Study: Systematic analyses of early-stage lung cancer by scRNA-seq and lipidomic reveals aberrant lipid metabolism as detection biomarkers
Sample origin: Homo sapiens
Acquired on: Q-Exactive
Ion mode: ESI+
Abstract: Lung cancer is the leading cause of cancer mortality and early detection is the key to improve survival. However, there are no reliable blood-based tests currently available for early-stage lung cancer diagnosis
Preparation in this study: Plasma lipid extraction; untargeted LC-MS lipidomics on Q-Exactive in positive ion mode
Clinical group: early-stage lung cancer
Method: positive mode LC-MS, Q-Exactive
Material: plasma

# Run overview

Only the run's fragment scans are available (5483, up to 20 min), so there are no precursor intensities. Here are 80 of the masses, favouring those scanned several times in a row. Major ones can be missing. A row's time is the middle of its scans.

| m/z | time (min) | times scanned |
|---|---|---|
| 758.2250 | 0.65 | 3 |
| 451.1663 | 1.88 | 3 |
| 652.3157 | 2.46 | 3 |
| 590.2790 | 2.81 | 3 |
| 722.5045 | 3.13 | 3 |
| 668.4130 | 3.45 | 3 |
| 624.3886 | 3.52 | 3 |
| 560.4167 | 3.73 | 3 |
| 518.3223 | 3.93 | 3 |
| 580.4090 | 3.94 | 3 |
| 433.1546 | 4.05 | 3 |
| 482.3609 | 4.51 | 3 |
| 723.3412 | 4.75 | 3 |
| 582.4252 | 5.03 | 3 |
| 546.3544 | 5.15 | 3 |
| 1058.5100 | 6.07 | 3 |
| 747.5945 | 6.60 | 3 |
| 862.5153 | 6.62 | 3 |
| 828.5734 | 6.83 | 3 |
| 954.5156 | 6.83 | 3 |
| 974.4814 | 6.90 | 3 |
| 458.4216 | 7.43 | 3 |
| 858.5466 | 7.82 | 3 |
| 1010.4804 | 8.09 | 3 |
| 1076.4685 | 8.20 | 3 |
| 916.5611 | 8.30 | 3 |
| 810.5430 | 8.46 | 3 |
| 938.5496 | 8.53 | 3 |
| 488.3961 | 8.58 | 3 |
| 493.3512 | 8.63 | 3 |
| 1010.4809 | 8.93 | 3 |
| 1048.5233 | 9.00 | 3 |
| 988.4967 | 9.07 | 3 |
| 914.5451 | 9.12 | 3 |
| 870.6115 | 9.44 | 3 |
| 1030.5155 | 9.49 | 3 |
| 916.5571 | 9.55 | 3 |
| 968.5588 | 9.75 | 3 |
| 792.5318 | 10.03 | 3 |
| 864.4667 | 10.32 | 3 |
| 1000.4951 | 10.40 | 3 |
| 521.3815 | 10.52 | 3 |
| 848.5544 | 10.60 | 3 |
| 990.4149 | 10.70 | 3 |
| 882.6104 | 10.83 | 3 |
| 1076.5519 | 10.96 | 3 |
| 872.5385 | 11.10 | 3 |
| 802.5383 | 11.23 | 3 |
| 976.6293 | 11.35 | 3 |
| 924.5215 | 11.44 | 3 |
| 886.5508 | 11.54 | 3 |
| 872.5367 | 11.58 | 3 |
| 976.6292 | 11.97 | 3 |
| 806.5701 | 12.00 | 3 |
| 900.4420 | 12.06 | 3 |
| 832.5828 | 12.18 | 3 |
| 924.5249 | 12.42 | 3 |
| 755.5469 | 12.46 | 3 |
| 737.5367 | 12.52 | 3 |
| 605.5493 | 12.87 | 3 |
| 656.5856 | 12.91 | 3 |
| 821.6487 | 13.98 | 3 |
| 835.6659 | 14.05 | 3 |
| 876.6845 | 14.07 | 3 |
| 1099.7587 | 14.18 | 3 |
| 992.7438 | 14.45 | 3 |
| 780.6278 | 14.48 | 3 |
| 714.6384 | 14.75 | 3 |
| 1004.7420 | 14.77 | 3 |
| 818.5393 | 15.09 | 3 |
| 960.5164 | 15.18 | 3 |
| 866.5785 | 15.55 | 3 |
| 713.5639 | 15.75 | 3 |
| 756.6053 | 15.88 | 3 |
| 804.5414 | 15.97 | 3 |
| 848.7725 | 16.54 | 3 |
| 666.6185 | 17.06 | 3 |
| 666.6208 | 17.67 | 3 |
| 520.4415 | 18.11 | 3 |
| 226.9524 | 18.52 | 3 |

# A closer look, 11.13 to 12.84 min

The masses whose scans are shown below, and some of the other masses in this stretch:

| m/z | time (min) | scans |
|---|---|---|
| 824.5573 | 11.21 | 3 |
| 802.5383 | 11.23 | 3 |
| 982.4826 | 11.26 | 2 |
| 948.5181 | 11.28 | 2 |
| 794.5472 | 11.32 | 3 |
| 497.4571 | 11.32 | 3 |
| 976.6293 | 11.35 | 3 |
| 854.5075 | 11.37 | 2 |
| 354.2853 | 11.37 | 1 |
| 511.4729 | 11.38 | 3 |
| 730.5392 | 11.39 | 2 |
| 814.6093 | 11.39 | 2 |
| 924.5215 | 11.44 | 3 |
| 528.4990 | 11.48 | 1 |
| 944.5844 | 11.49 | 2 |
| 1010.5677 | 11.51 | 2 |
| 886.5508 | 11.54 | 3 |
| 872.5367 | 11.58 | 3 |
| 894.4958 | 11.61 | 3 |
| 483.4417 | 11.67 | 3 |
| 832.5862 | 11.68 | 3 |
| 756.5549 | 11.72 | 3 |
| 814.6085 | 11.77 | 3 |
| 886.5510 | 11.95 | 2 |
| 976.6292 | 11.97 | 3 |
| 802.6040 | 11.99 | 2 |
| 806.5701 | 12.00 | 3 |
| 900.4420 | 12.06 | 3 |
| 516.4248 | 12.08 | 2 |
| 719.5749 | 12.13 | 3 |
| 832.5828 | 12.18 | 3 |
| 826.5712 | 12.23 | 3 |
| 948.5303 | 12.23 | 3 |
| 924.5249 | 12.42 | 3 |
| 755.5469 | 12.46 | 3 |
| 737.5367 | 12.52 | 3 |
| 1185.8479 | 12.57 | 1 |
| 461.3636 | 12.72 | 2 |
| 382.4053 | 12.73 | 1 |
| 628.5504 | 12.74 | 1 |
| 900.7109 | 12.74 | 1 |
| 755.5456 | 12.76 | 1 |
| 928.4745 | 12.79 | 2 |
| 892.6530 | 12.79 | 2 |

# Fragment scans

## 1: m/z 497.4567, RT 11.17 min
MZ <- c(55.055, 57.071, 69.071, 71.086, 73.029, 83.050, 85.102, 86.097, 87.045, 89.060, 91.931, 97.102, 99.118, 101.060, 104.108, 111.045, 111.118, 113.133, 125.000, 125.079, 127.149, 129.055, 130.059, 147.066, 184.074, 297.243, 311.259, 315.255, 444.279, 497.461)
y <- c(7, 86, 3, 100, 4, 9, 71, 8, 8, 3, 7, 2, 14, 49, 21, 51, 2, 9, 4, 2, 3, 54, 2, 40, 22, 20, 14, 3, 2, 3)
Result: The ion is C31H61O4+. Likely class: Fatty Acyls.

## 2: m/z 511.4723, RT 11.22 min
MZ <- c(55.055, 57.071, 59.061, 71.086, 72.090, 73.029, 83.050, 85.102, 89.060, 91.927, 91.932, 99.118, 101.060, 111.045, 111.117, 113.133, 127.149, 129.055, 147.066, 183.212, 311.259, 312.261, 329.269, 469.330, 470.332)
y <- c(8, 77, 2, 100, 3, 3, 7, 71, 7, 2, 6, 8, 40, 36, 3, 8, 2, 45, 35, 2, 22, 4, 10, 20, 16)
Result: The ion is C32H63O4+. Likely class: Fatty Acyls.

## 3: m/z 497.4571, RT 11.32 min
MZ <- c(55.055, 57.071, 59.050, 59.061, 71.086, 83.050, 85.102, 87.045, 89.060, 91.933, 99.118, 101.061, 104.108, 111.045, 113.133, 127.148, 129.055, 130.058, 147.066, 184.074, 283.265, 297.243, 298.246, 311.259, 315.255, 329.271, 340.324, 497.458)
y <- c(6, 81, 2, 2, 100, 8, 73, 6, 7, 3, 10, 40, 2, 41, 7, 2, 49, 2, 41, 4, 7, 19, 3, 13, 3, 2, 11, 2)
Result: The ion is C31H61O4+. Likely class: Fatty Acyls.

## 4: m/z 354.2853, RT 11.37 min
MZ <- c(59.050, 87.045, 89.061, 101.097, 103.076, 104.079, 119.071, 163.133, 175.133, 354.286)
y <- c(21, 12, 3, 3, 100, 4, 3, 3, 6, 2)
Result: Likely formula C17H36O6 ([M+NH4]+, ion C17H40NO6+). Likely class: Organooxygen compounds.
Chance of each structure for C17H36O6 [M+NH4]+: CCCCOCCOCCOCOCCOCCOCCCC 42% | something else 58%

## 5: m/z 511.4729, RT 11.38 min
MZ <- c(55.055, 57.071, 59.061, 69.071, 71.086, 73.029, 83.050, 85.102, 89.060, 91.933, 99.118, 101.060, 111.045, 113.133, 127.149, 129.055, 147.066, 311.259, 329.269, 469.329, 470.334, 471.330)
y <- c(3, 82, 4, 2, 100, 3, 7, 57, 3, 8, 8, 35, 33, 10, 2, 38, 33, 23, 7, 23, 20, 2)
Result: Peaks explained: 129.055 C6H9O3+, 85.102 C6H13+, 71.086 C5H11+, 57.071 C4H9+. The ion is C32H63O4+. Likely class: Fatty Acyls.

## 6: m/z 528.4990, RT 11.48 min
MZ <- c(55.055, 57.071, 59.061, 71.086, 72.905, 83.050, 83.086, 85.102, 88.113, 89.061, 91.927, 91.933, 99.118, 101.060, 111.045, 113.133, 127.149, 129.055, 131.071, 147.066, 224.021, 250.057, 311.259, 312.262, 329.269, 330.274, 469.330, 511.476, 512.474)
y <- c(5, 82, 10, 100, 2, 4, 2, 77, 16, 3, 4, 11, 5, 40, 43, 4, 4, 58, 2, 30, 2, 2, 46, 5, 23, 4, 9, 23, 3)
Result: The ion is C32H66NO4+. Likely class: Fatty Acyls.

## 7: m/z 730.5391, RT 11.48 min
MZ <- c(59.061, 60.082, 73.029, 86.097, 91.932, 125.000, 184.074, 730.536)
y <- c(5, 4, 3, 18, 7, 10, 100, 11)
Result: Fragments are those of a phosphatidylcholine. Mass fits PC 32:2, C40H76NO8P, as [M+H]+. Sum composition; the individual chains are not resolved.

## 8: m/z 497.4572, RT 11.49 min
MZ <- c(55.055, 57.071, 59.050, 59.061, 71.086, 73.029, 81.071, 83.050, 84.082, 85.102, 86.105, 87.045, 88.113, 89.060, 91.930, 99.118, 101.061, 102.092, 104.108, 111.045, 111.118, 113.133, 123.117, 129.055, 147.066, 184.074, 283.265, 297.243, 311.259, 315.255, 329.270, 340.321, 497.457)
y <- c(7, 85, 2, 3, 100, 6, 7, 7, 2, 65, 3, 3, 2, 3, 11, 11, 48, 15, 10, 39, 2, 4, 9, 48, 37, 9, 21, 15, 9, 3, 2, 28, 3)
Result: Fragments: 71.086 C5H11+, 57.071 C4H9+. The ion is C31H61O4+. Likely class: Fatty Acyls.

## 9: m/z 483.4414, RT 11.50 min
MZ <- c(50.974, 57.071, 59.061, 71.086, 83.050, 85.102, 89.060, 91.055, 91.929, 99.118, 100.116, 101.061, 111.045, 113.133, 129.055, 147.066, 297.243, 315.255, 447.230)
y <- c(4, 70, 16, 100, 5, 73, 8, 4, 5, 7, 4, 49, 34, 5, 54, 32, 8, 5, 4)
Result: Likely formula C30H58O4 ([M+H]+, ion C30H59O4+). Likely class: Fatty Acyls.
Chance of each structure for C30H58O4 [M+H]+: bis(10-methylundecyl) hexanedioate, CC(C)CCCCCCCCCOC(=O)CCCCC(=O)OCCCCCCCCCC(C)C 24% | didodecyl hexanedioate, CCCCCCCCCCCCOC(=O)CCCCC(=O)OCCCCCCCCCCCC 9% | bis(2-ethyldecyl) hexanedioate, CCCCCCCCC(CC)COC(=O)CCCCC(=O)OCC(CC)CCCCCCCC 5% | bis(2-butyloctyl) hexanedioate, CCCCCCC(CCCC)COC(=O)CCCCC(=O)OCC(CCCC)CCCCCC 4% | something else 58%

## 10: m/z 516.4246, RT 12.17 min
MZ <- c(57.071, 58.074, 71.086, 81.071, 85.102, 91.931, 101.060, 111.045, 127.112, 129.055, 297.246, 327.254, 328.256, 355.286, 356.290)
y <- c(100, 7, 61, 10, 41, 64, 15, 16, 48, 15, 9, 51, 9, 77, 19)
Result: Likely formula C29H54O6 ([M+NH4]+, ion C29H58NO6+). Likely class: Glycerolipids.

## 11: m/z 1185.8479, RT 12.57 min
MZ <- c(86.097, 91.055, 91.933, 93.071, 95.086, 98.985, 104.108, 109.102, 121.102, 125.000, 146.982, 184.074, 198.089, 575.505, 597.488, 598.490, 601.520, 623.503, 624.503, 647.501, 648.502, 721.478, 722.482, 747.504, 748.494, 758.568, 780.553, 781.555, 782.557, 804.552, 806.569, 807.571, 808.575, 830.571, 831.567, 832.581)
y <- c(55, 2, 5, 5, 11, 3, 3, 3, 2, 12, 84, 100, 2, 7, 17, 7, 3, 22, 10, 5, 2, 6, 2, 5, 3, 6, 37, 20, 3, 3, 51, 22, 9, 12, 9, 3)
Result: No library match. Formula: undetermined. Low-mass fragments fit 95.086 C7H11+, 93.071 C7H9+, 86.097 C5H12N+.

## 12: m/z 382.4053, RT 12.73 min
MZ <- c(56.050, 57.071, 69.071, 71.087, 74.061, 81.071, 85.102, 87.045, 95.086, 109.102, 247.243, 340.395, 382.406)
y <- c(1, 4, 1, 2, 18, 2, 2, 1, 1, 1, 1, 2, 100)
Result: [M+H]+ of C25H51NO; a weak lead is N-docosyl-N-methylacetamide, CCCCCCCCCCCCCCCCCCCCCCN(C)C(C)=O or something close to it. Likely class: Carboxylic acids and derivatives.

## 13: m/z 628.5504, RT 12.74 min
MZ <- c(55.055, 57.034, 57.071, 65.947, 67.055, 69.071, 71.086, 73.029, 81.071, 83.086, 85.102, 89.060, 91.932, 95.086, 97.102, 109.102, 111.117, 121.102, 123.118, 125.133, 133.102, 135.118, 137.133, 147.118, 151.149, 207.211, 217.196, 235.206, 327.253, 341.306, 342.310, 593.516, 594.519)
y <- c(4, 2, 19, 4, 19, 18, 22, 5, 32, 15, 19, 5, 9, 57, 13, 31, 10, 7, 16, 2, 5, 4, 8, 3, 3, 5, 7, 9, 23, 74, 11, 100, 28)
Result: Tentative composition C37H74NO6+.

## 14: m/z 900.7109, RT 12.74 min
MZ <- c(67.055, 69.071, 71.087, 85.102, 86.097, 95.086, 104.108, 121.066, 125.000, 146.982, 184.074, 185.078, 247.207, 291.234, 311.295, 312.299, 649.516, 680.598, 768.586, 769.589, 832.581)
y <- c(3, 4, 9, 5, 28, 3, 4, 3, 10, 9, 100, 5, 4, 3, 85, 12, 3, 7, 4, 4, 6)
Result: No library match. Formula: undetermined. Low-mass fragments fit 86.097 C5H12N+, 85.102 C6H13+, 71.087 C5H11+.

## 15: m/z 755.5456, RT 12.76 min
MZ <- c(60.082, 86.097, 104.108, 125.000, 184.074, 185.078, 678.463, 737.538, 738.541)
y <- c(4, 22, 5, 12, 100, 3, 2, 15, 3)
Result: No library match. Formula: undetermined. Neutral losses: H2O to 737.538. Low-mass fragments fit 86.097 C5H12N+.

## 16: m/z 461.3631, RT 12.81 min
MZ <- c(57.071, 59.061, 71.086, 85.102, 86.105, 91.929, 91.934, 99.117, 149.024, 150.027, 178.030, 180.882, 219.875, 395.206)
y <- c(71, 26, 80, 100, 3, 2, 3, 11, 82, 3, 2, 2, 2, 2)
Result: [M+H]+ of C29H48O4; a weak lead is CC(C)CCCCCCCCOC(=O)c1ccccc1C(=O)OCCCCCCCC(C)C or something close to it. Likely class: Benzene and substituted derivatives.
Chance of each structure for C29H48O4 [M+H]+: CC(C)CCCCCCCCOC(=O)c1ccccc1C(=O)OCCCCCCCC(C)C 11% | 1-O-decyl 2-O-undecyl benzene-1,2-dicarboxylate, CCCCCCCCCCCOC(=O)c1ccccc1C(=O)OCCCCCCCCCC 8% | CC(C)CCCCCCCCCCOC(=O)c1ccccc1C(=O)OCCCCCC(C)C 5% | 1-O-decyl 2-O-(9-methyldecyl) benzene-1,2-dicarboxylate, CCCCCCCCCCOC(=O)c1ccccc1C(=O)OCCCCCCCCC(C)C 4% | 2-O-(8-methylnonyl) 1-O-undecyl benzene-1,2-dicarboxylate, CCCCCCCCCCCOC(=O)c1ccccc1C(=O)OCCCCCCCC(C)C 3% | something else 69%

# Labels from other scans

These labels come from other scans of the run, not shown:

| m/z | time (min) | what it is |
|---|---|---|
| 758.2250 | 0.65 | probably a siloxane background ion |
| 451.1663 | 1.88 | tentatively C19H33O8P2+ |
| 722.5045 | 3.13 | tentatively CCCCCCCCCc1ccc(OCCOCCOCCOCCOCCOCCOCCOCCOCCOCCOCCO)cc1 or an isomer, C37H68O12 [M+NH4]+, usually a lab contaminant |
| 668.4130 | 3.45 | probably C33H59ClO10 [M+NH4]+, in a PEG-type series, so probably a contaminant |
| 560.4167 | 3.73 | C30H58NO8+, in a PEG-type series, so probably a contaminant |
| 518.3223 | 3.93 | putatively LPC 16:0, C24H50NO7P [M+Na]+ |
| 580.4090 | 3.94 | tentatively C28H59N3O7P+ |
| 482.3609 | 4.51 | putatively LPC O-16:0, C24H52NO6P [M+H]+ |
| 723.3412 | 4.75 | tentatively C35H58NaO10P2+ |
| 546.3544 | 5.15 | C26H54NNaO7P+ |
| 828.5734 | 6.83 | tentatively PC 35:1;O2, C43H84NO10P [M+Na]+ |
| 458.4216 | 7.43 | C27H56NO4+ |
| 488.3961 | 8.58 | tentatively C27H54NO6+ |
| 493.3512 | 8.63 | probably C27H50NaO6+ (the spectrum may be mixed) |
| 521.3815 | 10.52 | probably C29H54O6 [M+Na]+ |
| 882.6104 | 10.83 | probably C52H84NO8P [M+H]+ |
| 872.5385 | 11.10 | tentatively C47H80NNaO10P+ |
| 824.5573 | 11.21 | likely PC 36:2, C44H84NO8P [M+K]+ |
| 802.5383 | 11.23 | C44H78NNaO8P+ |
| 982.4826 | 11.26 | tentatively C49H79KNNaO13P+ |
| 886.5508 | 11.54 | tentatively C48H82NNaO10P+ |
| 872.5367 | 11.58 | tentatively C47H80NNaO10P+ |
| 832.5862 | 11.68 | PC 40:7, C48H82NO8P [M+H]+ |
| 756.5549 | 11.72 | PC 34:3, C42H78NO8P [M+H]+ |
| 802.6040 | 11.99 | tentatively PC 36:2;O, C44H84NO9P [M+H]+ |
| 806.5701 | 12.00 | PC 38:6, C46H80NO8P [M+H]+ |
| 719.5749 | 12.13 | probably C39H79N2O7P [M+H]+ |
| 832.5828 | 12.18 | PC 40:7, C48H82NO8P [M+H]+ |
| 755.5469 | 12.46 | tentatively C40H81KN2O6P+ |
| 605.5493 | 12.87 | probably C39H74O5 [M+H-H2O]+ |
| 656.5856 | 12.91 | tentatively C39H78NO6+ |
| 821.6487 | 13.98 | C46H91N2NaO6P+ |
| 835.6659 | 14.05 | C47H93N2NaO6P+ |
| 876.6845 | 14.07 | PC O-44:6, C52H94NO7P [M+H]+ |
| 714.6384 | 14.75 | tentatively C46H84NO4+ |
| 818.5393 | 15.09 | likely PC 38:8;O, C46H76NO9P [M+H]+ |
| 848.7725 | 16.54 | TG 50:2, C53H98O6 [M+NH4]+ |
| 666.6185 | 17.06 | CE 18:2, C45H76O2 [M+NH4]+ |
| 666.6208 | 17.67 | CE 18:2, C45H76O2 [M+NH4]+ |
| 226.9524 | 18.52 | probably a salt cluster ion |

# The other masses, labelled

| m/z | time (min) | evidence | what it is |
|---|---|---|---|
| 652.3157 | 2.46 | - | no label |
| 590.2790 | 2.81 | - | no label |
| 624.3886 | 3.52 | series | likely a PEG-type polymer or detergent, in a series 44.026 Da apart in neutral mass |
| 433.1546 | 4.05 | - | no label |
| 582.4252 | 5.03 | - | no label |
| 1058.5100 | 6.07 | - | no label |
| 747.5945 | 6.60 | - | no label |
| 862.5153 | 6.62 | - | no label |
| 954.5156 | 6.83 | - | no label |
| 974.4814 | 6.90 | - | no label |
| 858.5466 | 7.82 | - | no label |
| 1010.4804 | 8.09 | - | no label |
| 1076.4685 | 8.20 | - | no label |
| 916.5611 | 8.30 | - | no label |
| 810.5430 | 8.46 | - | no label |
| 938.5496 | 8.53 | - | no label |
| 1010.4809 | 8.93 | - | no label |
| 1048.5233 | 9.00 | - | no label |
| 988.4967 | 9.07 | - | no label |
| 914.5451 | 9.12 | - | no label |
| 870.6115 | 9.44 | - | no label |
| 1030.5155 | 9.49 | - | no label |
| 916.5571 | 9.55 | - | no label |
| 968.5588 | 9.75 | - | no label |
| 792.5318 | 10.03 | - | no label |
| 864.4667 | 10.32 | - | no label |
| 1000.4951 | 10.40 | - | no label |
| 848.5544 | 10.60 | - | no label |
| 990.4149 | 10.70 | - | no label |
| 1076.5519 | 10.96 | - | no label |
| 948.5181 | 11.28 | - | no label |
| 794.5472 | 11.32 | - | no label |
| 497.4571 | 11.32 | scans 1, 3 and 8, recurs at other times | C31H61O4+ (perhaps background, or a peak's tail) |
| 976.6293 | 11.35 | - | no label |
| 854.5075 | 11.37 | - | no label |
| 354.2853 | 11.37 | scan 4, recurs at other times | probably C17H36O6 [M+NH4]+ (perhaps background, or a peak's tail) |
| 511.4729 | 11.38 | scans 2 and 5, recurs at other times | C32H63O4+ (perhaps background, or a peak's tail) |
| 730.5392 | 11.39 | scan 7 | PC 32:2, C40H76NO8P [M+H]+ |
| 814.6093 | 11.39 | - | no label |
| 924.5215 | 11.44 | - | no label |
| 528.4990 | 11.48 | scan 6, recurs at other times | C32H66NO4+ (perhaps background, or a peak's tail) |
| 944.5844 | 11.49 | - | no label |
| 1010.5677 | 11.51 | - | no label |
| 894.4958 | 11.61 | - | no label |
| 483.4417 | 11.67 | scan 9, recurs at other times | probably C30H58O4 [M+H]+ (perhaps background, or a peak's tail) |
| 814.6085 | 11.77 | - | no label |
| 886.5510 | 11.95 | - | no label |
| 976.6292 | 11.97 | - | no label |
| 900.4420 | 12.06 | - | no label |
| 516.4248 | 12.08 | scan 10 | probably C29H54O6 [M+NH4]+ |
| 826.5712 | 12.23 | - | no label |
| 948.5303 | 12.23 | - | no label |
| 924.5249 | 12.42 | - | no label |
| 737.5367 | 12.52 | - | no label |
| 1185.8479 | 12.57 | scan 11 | no label |
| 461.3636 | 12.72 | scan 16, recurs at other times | tentatively CC(C)CCCCCCCCOC(=O)c1ccccc1C(=O)OCCCCCCCC(C)C or an isomer, C29H48O4 [M+H]+, usually a lab contaminant (perhaps background, or a peak's tail) |
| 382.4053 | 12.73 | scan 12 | tentatively N-docosyl-N-methylacetamide or an isomer, C25H51NO [M+H]+ |
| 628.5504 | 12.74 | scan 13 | tentatively C37H74NO6+ |
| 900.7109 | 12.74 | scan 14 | no label |
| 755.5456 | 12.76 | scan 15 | no label |
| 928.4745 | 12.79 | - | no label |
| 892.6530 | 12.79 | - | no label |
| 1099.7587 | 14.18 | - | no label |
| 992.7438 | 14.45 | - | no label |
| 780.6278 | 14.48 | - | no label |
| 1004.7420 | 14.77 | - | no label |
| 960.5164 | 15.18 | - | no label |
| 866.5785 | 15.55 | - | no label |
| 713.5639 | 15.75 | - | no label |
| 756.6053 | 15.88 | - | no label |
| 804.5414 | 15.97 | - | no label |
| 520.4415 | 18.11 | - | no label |